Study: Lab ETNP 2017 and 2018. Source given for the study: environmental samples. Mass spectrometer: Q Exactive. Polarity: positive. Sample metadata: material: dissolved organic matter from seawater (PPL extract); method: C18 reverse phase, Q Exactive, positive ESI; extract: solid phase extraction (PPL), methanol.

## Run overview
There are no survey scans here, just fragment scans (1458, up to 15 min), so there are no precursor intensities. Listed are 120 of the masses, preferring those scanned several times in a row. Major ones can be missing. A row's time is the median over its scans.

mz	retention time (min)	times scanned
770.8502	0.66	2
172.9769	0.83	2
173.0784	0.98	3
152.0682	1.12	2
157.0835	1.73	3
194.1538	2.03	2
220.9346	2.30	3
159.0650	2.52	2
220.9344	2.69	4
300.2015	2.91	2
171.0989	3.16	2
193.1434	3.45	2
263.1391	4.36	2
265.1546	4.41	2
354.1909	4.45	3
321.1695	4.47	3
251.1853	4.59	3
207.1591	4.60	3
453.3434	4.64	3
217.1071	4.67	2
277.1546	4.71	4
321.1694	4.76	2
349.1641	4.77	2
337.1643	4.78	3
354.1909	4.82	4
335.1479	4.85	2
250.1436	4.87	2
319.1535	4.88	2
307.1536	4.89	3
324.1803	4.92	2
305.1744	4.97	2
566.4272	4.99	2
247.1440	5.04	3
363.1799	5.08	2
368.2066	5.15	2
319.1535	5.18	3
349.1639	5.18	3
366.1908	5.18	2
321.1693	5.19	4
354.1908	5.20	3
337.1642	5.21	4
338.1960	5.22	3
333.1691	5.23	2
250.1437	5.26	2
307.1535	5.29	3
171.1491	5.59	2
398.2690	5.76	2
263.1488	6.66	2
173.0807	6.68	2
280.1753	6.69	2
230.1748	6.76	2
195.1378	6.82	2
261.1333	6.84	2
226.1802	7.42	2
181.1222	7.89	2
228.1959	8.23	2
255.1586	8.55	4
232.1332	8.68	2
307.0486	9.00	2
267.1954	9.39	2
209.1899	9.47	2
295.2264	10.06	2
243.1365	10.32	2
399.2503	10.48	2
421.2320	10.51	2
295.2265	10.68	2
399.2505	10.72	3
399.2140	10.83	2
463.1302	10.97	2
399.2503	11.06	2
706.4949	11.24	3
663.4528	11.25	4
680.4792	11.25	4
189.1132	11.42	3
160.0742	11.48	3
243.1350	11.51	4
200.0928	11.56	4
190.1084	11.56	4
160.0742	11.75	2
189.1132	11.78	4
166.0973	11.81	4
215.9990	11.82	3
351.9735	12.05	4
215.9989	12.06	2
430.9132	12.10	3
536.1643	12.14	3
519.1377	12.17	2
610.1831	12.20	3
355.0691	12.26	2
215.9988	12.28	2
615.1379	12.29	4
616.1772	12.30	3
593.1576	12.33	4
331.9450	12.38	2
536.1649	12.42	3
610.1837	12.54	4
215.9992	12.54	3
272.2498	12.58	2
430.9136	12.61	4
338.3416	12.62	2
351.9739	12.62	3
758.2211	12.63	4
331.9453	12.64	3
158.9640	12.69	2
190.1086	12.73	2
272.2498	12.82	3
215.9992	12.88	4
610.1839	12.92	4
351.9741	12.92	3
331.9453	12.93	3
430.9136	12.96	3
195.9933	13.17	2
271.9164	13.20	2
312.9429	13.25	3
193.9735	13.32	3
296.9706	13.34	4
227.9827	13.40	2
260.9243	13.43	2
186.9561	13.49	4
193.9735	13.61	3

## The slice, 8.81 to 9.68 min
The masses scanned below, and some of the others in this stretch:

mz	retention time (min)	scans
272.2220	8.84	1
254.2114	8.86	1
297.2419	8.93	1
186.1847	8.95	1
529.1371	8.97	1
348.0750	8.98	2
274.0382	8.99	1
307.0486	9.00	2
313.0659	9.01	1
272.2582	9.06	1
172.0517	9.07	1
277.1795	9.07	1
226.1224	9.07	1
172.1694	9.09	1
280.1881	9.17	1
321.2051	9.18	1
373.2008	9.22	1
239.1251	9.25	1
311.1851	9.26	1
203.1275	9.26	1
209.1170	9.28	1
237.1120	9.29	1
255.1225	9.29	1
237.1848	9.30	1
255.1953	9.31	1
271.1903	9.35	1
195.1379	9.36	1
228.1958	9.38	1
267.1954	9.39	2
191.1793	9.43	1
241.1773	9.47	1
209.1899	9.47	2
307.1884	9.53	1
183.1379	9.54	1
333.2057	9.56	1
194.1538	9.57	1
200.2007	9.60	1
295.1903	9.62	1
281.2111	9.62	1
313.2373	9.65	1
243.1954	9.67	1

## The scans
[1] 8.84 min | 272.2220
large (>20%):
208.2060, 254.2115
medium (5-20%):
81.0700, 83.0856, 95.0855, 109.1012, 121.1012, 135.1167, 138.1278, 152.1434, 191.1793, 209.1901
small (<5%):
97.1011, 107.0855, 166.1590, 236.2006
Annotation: Ion C15H30NO3+, likely [M+H]+ of C15H29NO3; structure open. (p = 0.98).
Ranked candidates for C15H29NO3 [M+H]+:
  15-amino-15-oxopentadecanoic acid, NC(=O)CCCCCCCCCCCCCC(=O)O (in silico) (0.16)
  something else (0.84)
Assigned peaks:
  81.0700: C6H9+
  83.0856: C6H11+
  95.0855: C7H11+
  97.1011: C7H13+
  107.0855: C8H11+
  109.1012: C8H13+
  121.1012: C9H13+
  135.1167: C10H15+
  138.1278: C9H16N+
  152.1434: C10H18N+
  166.1590: C11H20N+
  191.1793: C14H23+
  208.2060: C14H26N+ (loss of CH2O2 + H2O)
  209.1901: C14H25O+ (loss of CH5NO2)
  236.2006: C15H26NO+ (loss of 2 H2O)
  254.2115: C15H28NO2+ (loss of H2O)

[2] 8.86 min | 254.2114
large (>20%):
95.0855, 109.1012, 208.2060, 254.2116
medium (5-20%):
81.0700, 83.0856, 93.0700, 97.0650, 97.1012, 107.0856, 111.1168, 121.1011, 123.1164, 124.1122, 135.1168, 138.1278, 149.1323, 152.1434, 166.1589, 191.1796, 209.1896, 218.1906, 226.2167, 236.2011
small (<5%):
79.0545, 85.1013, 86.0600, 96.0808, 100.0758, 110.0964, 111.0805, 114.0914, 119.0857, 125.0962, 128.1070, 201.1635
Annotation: Appears at about the same time as scan 1, and the two masses fit one molecule, C15H29NO3, as [M+H]+ there and [M+H-H2O]+ here. So this ion is probably C15H28NO2+.
Assigned peaks:
  79.0545: C6H7+
  81.0700: C6H9+
  83.0856: C6H11+
  85.1013: C6H13+
  86.0600: C4H8NO+
  93.0700: C7H9+
  95.0855: C7H11+
  96.0808: C6H10N+
  97.0650: C6H9O+
  97.1012: C7H13+
  100.0758: C5H10NO+
  107.0856: C8H11+
  109.1012: C8H13+
  110.0964: C7H12N+
  111.0805: C7H11O+
  111.1168: C8H15+
  114.0914: C6H12NO+
  119.0857: C9H11+
  121.1011: C9H13+
  123.1164: C9H15+
  124.1122: C8H14N+
  125.0962: C8H13O+
  128.1070: C7H14NO+
  135.1168: C10H15+
  138.1278: C9H16N+
  149.1323: C11H17+
  152.1434: C10H18N+
  166.1589: C11H20N+ (loss of C4H8O2)
  191.1796: C14H23+ (loss of CH5NO2)
  201.1635: C15H21+ (loss of 2 H2O + NH3)
  208.2060: C14H26N+ (loss of CH2O2)
  209.1896: C14H25O+ (loss of CH3NO)
  218.1906: C15H24N+ (loss of 2 H2O)
  226.2167: C14H28NO+ (loss of CO)
  236.2011: C15H26NO+ (loss of H2O)
  254.2116: C15H28NO2+ (precursor)

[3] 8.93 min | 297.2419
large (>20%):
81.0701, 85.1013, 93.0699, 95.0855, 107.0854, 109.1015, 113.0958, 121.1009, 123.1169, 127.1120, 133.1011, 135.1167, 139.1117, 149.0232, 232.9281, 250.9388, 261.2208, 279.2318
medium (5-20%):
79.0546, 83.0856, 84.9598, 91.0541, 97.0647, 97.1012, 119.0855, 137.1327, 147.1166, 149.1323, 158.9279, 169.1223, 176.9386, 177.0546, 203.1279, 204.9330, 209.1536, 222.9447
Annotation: Ion formula C18H33O3+; adduct and structure open. (p = 1.00).
Assigned peaks:
  79.0546: C6H7+
  81.0701: C6H9+
  83.0856: C6H11+
  85.1013: C6H13+
  91.0541: C7H7+
  93.0699: C7H9+
  95.0855: C7H11+
  97.0647: C6H9O+
  97.1012: C7H13+
  107.0854: C8H11+
  109.1015: C8H13+
  113.0958: C7H13O+
  119.0855: C9H11+
  121.1009: C9H13+
  123.1169: C9H15+
  127.1120: C8H15O+
  133.1011: C10H13+
  135.1167: C10H15+
  137.1327: C10H17+
  139.1117: C9H15O+
  147.1166: C11H15+
  149.1323: C11H17+
  169.1223: C10H17O2+
  209.1536: C13H21O2+ (loss of C5H12O)
  261.2208: C18H29O+ (loss of 2 H2O)
  279.2318: C18H31O2+ (loss of H2O)

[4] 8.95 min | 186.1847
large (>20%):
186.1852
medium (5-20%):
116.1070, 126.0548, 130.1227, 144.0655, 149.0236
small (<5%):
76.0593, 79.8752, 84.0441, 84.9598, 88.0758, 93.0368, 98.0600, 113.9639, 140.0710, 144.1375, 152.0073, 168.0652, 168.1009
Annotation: Best ion formula, uncertain: C11H24NO+. A better scan would help confirm this.

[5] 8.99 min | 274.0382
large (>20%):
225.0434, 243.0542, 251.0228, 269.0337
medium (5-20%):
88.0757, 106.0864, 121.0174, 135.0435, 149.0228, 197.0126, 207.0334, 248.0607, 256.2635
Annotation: By mass alone: 88.0757 C4H10NO+. No formula scored well. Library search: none.

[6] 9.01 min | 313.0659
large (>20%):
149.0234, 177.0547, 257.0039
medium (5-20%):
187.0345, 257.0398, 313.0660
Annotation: Neutral losses: C4H8 to 257.0039. Ranked ion formulas (unconfirmed): C12H13N2O8+ 0.49. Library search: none.

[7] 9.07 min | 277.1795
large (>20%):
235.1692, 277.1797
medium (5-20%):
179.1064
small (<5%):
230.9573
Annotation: Ion formula C17H25O3+; adduct and structure open. (p = 0.99).
Assigned peaks:
  179.1064: C11H15O2+ (loss of C6H10O)
  235.1692: C15H23O2+ (loss of C2H2O)
  277.1797: C17H25O3+ (precursor)

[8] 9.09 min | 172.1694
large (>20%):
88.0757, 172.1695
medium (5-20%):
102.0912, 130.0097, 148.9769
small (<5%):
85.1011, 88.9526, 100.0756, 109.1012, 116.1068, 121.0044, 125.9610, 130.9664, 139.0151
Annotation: Ion C10H22NO+, likely [M+H]+ of C10H21NO; structure open. (p = 0.97).
Ranked candidates for C10H21NO [M+H]+:
  Decanamide, CCCCCCCCCC(N)=O (0.12)
  N,N-Dimethyloctanamide, CCCCCCCC(=O)N(C)C (0.07)
  something else (0.81)
Assigned peaks:
  85.1011: C6H13+ (loss of C4H9NO)
  88.0757: C4H10NO+ (loss of C6H12)
  100.0756: C5H10NO+ (loss of C5H12)
  102.0912: C5H12NO+ (loss of C5H10)
  109.1012: C8H13+
  116.1068: C6H14NO+ (loss of C4H8)
  172.1695: C10H22NO+ (precursor)

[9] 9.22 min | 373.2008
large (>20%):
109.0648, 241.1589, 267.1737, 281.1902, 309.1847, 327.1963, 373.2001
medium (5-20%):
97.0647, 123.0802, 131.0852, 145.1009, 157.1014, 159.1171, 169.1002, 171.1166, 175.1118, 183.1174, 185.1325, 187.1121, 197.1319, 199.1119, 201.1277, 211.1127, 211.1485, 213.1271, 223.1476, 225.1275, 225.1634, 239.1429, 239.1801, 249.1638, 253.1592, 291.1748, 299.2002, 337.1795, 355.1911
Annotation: Ion formula C22H29O5+; adduct and structure open. (p = 1.00).
Assigned peaks:
  97.0647: C6H9O+
  109.0648: C7H9O+
  123.0802: C8H11O+
  131.0852: C10H11+
  145.1009: C11H13+
  157.1014: C12H13+
  159.1171: C12H15+
  169.1002: C13H13+
  171.1166: C13H15+
  175.1118: C12H15O+
  183.1174: C14H15+
  185.1325: C14H17+
  187.1121: C13H15O+
  197.1319: C15H17+
  199.1119: C14H15O+
  201.1277: C14H17O+
  211.1127: C15H15O+
  211.1485: C16H19+
  213.1271: C15H17O+
  223.1476: C17H19+
  225.1275: C16H17O+
  225.1634: C17H21+
  239.1429: C17H19O+
  239.1801: C18H23+
  241.1589: C17H21O+
  249.1638: C19H21+
  253.1592: C18H21O+
  267.1737: C19H23O+
  281.1902: C20H25O+ (loss of C2H4O4)
  291.1748: C21H23O+
  299.2002: C20H27O2+ (loss of C2H2O3)
  309.1847: C21H25O2+ (loss of CH2O2 + H2O)
  327.1963: C21H27O3+ (loss of CH2O2)
  337.1795: C22H25O3+ (loss of 2 H2O)
  355.1911: C22H27O4+ (loss of H2O)
  373.2001: C22H29O5+ (precursor)

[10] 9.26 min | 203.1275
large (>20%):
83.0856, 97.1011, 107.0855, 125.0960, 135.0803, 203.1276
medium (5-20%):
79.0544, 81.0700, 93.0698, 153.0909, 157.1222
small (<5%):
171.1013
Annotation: Ion formula C10H19O4+; adduct and structure open. Possibly formed in the source. (p = 1.00).
Assigned peaks:
  79.0544: C6H7+
  81.0700: C6H9+
  83.0856: C6H11+
  93.0698: C7H9+
  97.1011: C7H13+
  107.0855: C8H11+
  125.0960: C8H13O+ (loss of C2H6O3)
  135.0803: C9H11O+
  153.0909: C9H13O2+
  157.1222: C9H17O2+ (loss of CH2O2)
  171.1013: C9H15O3+ (loss of CH4O)
  203.1276: C10H19O4+ (precursor)

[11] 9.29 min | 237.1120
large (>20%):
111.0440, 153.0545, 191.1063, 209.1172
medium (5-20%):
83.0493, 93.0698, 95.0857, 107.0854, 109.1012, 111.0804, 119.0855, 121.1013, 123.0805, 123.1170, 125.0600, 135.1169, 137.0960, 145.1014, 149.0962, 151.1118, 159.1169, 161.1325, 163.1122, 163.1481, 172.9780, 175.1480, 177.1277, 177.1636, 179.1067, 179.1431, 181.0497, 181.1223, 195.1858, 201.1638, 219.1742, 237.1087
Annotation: Ion formula C13H17O4+; adduct and structure open. (p = 0.99).
Ranked candidates for C13H16O4 [M+H]+:
  CC1(C)CC(=O)C2=C(C1)OC1OC(=O)CC21C (0.11)
  CC1(C)CC(=O)C2=C(C1)OC1(CCC(=O)O1)C2 (0.06)
  something else (0.83)
Assigned peaks:
  83.0493: C5H7O+
  93.0698: C7H9+
  95.0857: C7H11+
  107.0854: C8H11+
  109.1012: C8H13+
  111.0440: C6H7O2+
  111.0804: C7H11O+
  119.0855: C9H11+
  121.1013: C9H13+
  123.0805: C8H11O+
  123.1170: C9H15+
  125.0600: C7H9O2+
  135.1169: C10H15+
  137.0960: C9H13O+
  145.1014: C11H13+ (loss of C2H4O4)
  149.0962: C10H13O+ (loss of C3H4O3)
  151.1118: C10H15O+ (loss of C3H2O3)
  153.0545: C8H9O3+ (loss of C5H8O)
  159.1169: C12H15+ (loss of CH2O4)
  163.1122: C11H15O+ (loss of C2H2O3)
  179.1067: C11H15O2+ (loss of C2H2O2)
  181.0497: C9H9O4+ (loss of C4H8)
  181.1223: C11H17O2+ (loss of C2O2)
  191.1063: C12H15O2+ (loss of CH2O2)
  209.1172: C12H17O3+ (loss of CO)

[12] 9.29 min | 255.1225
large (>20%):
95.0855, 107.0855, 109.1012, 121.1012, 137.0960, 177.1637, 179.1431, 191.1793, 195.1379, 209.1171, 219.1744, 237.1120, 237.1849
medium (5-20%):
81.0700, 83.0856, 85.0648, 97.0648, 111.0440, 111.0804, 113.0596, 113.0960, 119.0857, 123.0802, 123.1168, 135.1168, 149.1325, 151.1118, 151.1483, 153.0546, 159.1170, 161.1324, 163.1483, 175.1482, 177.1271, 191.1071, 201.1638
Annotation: Ion C13H19O5+, likely [M+H]+ of C13H18O5; structure open. (p = 0.97).
Assigned peaks:
  81.0700: C6H9+
  83.0856: C6H11+
  85.0648: C5H9O+
  95.0855: C7H11+
  97.0648: C6H9O+
  107.0855: C8H11+
  109.1012: C8H13+
  111.0440: C6H7O2+
  111.0804: C7H11O+
  113.0596: C6H9O2+
  113.0960: C7H13O+
  119.0857: C9H11+
  121.1012: C9H13+
  123.0802: C8H11O+
  123.1168: C9H15+
  135.1168: C10H15+
  137.0960: C9H13O+
  149.1325: C11H17+
  151.1118: C10H15O+
  153.0546: C8H9O3+
  159.1170: C12H15+ (loss of CH4O5)
  177.1271: C12H17O+ (loss of CH2O4)
  191.1071: C12H15O2+ (loss of CH2O2 + H2O)
  209.1171: C12H17O3+ (loss of CH2O2)
  237.1120: C13H17O4+ (loss of H2O)

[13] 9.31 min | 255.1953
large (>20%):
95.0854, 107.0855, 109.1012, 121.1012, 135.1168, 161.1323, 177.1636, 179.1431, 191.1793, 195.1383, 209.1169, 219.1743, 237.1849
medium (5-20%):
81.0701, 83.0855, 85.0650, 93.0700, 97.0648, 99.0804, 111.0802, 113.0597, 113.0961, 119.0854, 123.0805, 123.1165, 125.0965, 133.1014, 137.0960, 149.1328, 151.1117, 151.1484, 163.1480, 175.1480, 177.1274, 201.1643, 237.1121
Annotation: Ion formula C15H27O3+; adduct and structure open. (p = 1.00).
Assigned peaks:
  81.0701: C6H9+
  83.0855: C6H11+
  85.0650: C5H9O+
  93.0700: C7H9+
  95.0854: C7H11+
  97.0648: C6H9O+
  99.0804: C6H11O+
  107.0855: C8H11+
  109.1012: C8H13+
  111.0802: C7H11O+
  113.0597: C6H9O2+
  113.0961: C7H13O+
  119.0854: C9H11+
  121.1012: C9H13+
  123.0805: C8H11O+
  123.1165: C9H15+
  125.0965: C8H13O+
  133.1014: C10H13+
  135.1168: C10H15+
  137.0960: C9H13O+
  149.1328: C11H17+
  151.1117: C10H15O+
  151.1484: C11H19+
  161.1323: C12H17+
  163.1480: C12H19+ (loss of C3H8O3)
  175.1480: C13H19+
  177.1274: C12H17O+
  177.1636: C13H21+ (loss of C2H6O3)
  179.1431: C12H19O+ (loss of C3H8O2)
  191.1793: C14H23+ (loss of CH2O2 + H2O)
  195.1383: C12H19O2+ (loss of C3H8O)
  201.1643: C15H21+ (loss of 3 H2O)
  219.1743: C15H23O+ (loss of 2 H2O)
  237.1849: C15H25O2+ (loss of H2O)

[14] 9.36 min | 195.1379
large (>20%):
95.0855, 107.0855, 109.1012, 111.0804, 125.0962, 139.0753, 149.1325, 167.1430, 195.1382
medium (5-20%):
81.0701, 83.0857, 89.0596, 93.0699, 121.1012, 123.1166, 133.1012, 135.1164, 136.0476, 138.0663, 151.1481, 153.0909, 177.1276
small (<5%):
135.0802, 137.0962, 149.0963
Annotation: Ion formula C12H19O2+; adduct and structure open. (p = 1.00).
Assigned peaks:
  81.0701: C6H9+
  83.0857: C6H11+
  93.0699: C7H9+
  95.0855: C7H11+
  107.0855: C8H11+ (loss of C4H8O2)
  109.1012: C8H13+ (loss of C4H6O2)
  111.0804: C7H11O+ (loss of C5H8O)
  121.1012: C9H13+ (loss of C3H6O2)
  123.1166: C9H15+ (loss of C3H4O2)
  125.0962: C8H13O+ (loss of C4H6O)
  133.1012: C10H13+ (loss of C2H6O2)
  135.0802: C9H11O+ (loss of C3H8O)
  135.1164: C10H15+ (loss of C2H4O2)
  137.0962: C9H13O+ (loss of C3H6O)
  139.0753: C8H11O2+ (loss of C4H8)
  149.0963: C10H13O+ (loss of C2H6O)
  149.1325: C11H17+ (loss of CH2O2)
  151.1481: C11H19+ (loss of CO2)
  153.0909: C9H13O2+ (loss of C3H6)
  167.1430: C11H19O+ (loss of CO)
  177.1276: C12H17O+ (loss of H2O)
  195.1382: C12H19O2+ (precursor)

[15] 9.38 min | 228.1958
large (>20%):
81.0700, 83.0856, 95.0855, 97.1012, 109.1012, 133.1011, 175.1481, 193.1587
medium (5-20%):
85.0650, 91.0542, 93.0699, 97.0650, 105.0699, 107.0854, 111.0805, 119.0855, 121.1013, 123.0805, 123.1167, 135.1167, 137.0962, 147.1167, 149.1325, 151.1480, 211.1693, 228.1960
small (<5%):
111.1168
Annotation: Ion formula C13H26NO2+; adduct and structure open. (p = 1.00). Likely class: Fatty Acyls.
Assigned peaks:
  81.0700: C6H9+
  83.0856: C6H11+
  85.0650: C5H9O+
  91.0542: C7H7+
  93.0699: C7H9+
  95.0855: C7H11+
  97.0650: C6H9O+
  97.1012: C7H13+
  105.0699: C8H9+
  107.0854: C8H11+
  109.1012: C8H13+
  111.0805: C7H11O+
  111.1168: C8H15+
  119.0855: C9H11+
  121.1013: C9H13+
  123.0805: C8H11O+
  123.1167: C9H15+
  133.1011: C10H13+
  135.1167: C10H15+
  147.1167: C11H15+
  149.1325: C11H17+
  151.1480: C11H19+ (loss of C2H7NO2)
  175.1481: C13H19+ (loss of 2 H2O + NH3)
  193.1587: C13H21O+ (loss of H2O + NH3)
  211.1693: C13H23O2+ (loss of NH3)
  228.1960: C13H26NO2+ (precursor)

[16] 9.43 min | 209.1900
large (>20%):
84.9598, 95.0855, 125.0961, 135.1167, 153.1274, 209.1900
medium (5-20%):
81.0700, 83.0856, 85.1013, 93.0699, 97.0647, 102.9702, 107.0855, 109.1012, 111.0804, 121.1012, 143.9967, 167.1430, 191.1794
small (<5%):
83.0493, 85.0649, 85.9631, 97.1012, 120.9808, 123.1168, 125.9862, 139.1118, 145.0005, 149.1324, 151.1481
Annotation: Ion formula C14H25O+; adduct and structure open. (p = 1.00).
Assigned peaks:
  81.0700: C6H9+
  83.0493: C5H7O+
  83.0856: C6H11+
  85.0649: C5H9O+
  85.1013: C6H13+
  93.0699: C7H9+
  95.0855: C7H11+
  97.0647: C6H9O+
  97.1012: C7H13+
  107.0855: C8H11+
  109.1012: C8H13+
  111.0804: C7H11O+ (loss of C7H14)
  121.1012: C9H13+ (loss of C5H12O)
  123.1168: C9H15+ (loss of C5H10O)
  125.0961: C8H13O+ (loss of C6H12)
  135.1167: C10H15+ (loss of C4H10O)
  139.1118: C9H15O+ (loss of C5H10)
  149.1324: C11H17+ (loss of C3H8O)
  151.1481: C11H19+ (loss of C3H6O)
  153.1274: C10H17O+ (loss of C4H8)
  167.1430: C11H19O+ (loss of C3H6)
  191.1794: C14H23+ (loss of H2O)
  209.1900: C14H25O+ (precursor)

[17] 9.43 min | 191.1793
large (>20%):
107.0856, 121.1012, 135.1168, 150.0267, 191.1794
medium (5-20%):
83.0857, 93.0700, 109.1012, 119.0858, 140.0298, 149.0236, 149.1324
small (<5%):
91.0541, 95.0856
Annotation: Ion formula C14H23+; adduct and structure open. (p = 0.94).
Assigned peaks:
  83.0857: C6H11+
  91.0541: C7H7+
  93.0700: C7H9+ (loss of C7H14)
  95.0856: C7H11+ (loss of C7H12)
  107.0856: C8H11+ (loss of C6H12)
  109.1012: C8H13+ (loss of C6H10)
  119.0858: C9H11+ (loss of C5H12)
  121.1012: C9H13+ (loss of C5H10)
  135.1168: C10H15+ (loss of C4H8)
  149.1324: C11H17+ (loss of C3H6)
  191.1794: C14H23+ (precursor)

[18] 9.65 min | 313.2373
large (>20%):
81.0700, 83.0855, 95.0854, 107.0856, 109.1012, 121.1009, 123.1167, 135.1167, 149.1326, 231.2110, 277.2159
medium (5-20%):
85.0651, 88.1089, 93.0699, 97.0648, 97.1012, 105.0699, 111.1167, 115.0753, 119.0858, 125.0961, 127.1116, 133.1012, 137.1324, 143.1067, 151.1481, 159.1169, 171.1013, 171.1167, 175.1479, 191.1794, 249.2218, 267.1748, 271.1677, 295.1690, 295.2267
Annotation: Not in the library, but it fragments like Nephrosteranic acid (CCCCCCCCCCCC1OC(=O)C(C)C1C(=O)O) offset by +14.0157 = +CH2. So [M+H]+ of C18H32O4. The link is tentative.
Assigned peaks:
  81.0700: C6H9+
  83.0855: C6H11+
  93.0699: C7H9+
  95.0854: C7H11+
  97.0648: C6H9O+
  97.1012: C7H13+
  105.0699: C8H9+
  107.0856: C8H11+
  109.1012: C8H13+
  111.1167: C8H15+
  119.0858: C9H11+
  121.1009: C9H13+
  123.1167: C9H15+
  125.0961: C8H13O+
  133.1012: C10H13+
  135.1167: C10H15+
  137.1324: C10H17+
  149.1326: C11H17+
  151.1481: C11H19+
  191.1794: C14H23+
  231.2110: C17H27+
  249.2218: C17H29O+ (loss of CH2O2 + H2O)
  277.2159: C18H29O2+ (loss of 2 H2O)
  295.2267: C18H31O3+ (loss of H2O)

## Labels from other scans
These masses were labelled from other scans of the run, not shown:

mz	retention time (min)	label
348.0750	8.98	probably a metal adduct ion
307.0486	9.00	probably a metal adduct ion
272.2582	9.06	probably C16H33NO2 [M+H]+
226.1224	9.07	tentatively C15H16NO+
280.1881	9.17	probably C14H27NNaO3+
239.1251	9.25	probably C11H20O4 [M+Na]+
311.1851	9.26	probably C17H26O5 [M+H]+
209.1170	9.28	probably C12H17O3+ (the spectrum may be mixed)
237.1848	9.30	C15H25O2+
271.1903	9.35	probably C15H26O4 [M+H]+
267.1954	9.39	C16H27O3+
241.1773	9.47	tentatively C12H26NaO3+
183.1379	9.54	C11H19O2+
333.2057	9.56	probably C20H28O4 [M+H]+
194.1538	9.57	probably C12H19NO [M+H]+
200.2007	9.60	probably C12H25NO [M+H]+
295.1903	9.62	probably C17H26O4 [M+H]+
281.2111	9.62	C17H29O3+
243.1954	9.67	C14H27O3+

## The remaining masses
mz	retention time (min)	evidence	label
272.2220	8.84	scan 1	probably C15H29NO3 [M+H]+
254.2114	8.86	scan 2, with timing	probably [M+H-H2O]+ of the molecule that gives 272.2220 (C15H29NO3)
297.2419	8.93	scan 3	C18H33O3+
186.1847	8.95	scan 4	tentatively C11H24NO+
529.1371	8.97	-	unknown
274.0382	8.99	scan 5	unknown
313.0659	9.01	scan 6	unknown
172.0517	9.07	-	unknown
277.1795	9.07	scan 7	C17H25O3+
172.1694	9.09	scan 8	probably C10H21NO [M+H]+
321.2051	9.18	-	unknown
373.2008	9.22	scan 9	C22H29O5+
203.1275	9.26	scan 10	C10H19O4+
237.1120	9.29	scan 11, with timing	probably [M+H-H2O]+ of the molecule that gives 255.1225 (C13H18O5)
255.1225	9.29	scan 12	probably C13H18O5 [M+H]+
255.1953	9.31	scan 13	C15H27O3+
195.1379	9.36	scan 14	C12H19O2+
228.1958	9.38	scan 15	C13H26NO2+
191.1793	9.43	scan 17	C14H23+
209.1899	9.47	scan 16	C14H25O+
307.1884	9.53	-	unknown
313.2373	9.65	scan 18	probably C18H32O4 [M+H]+

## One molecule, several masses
- At 8.84 min, 2 masses probably come from one molecule, C15H29NO3: 272.2220 [M+H]+ and 254.2114 [M+H-H2O]+.
- At 9.29 min, 2 masses probably come from one molecule, C13H18O5: 255.1225 [M+H]+ and 237.1120 [M+H-H2O]+.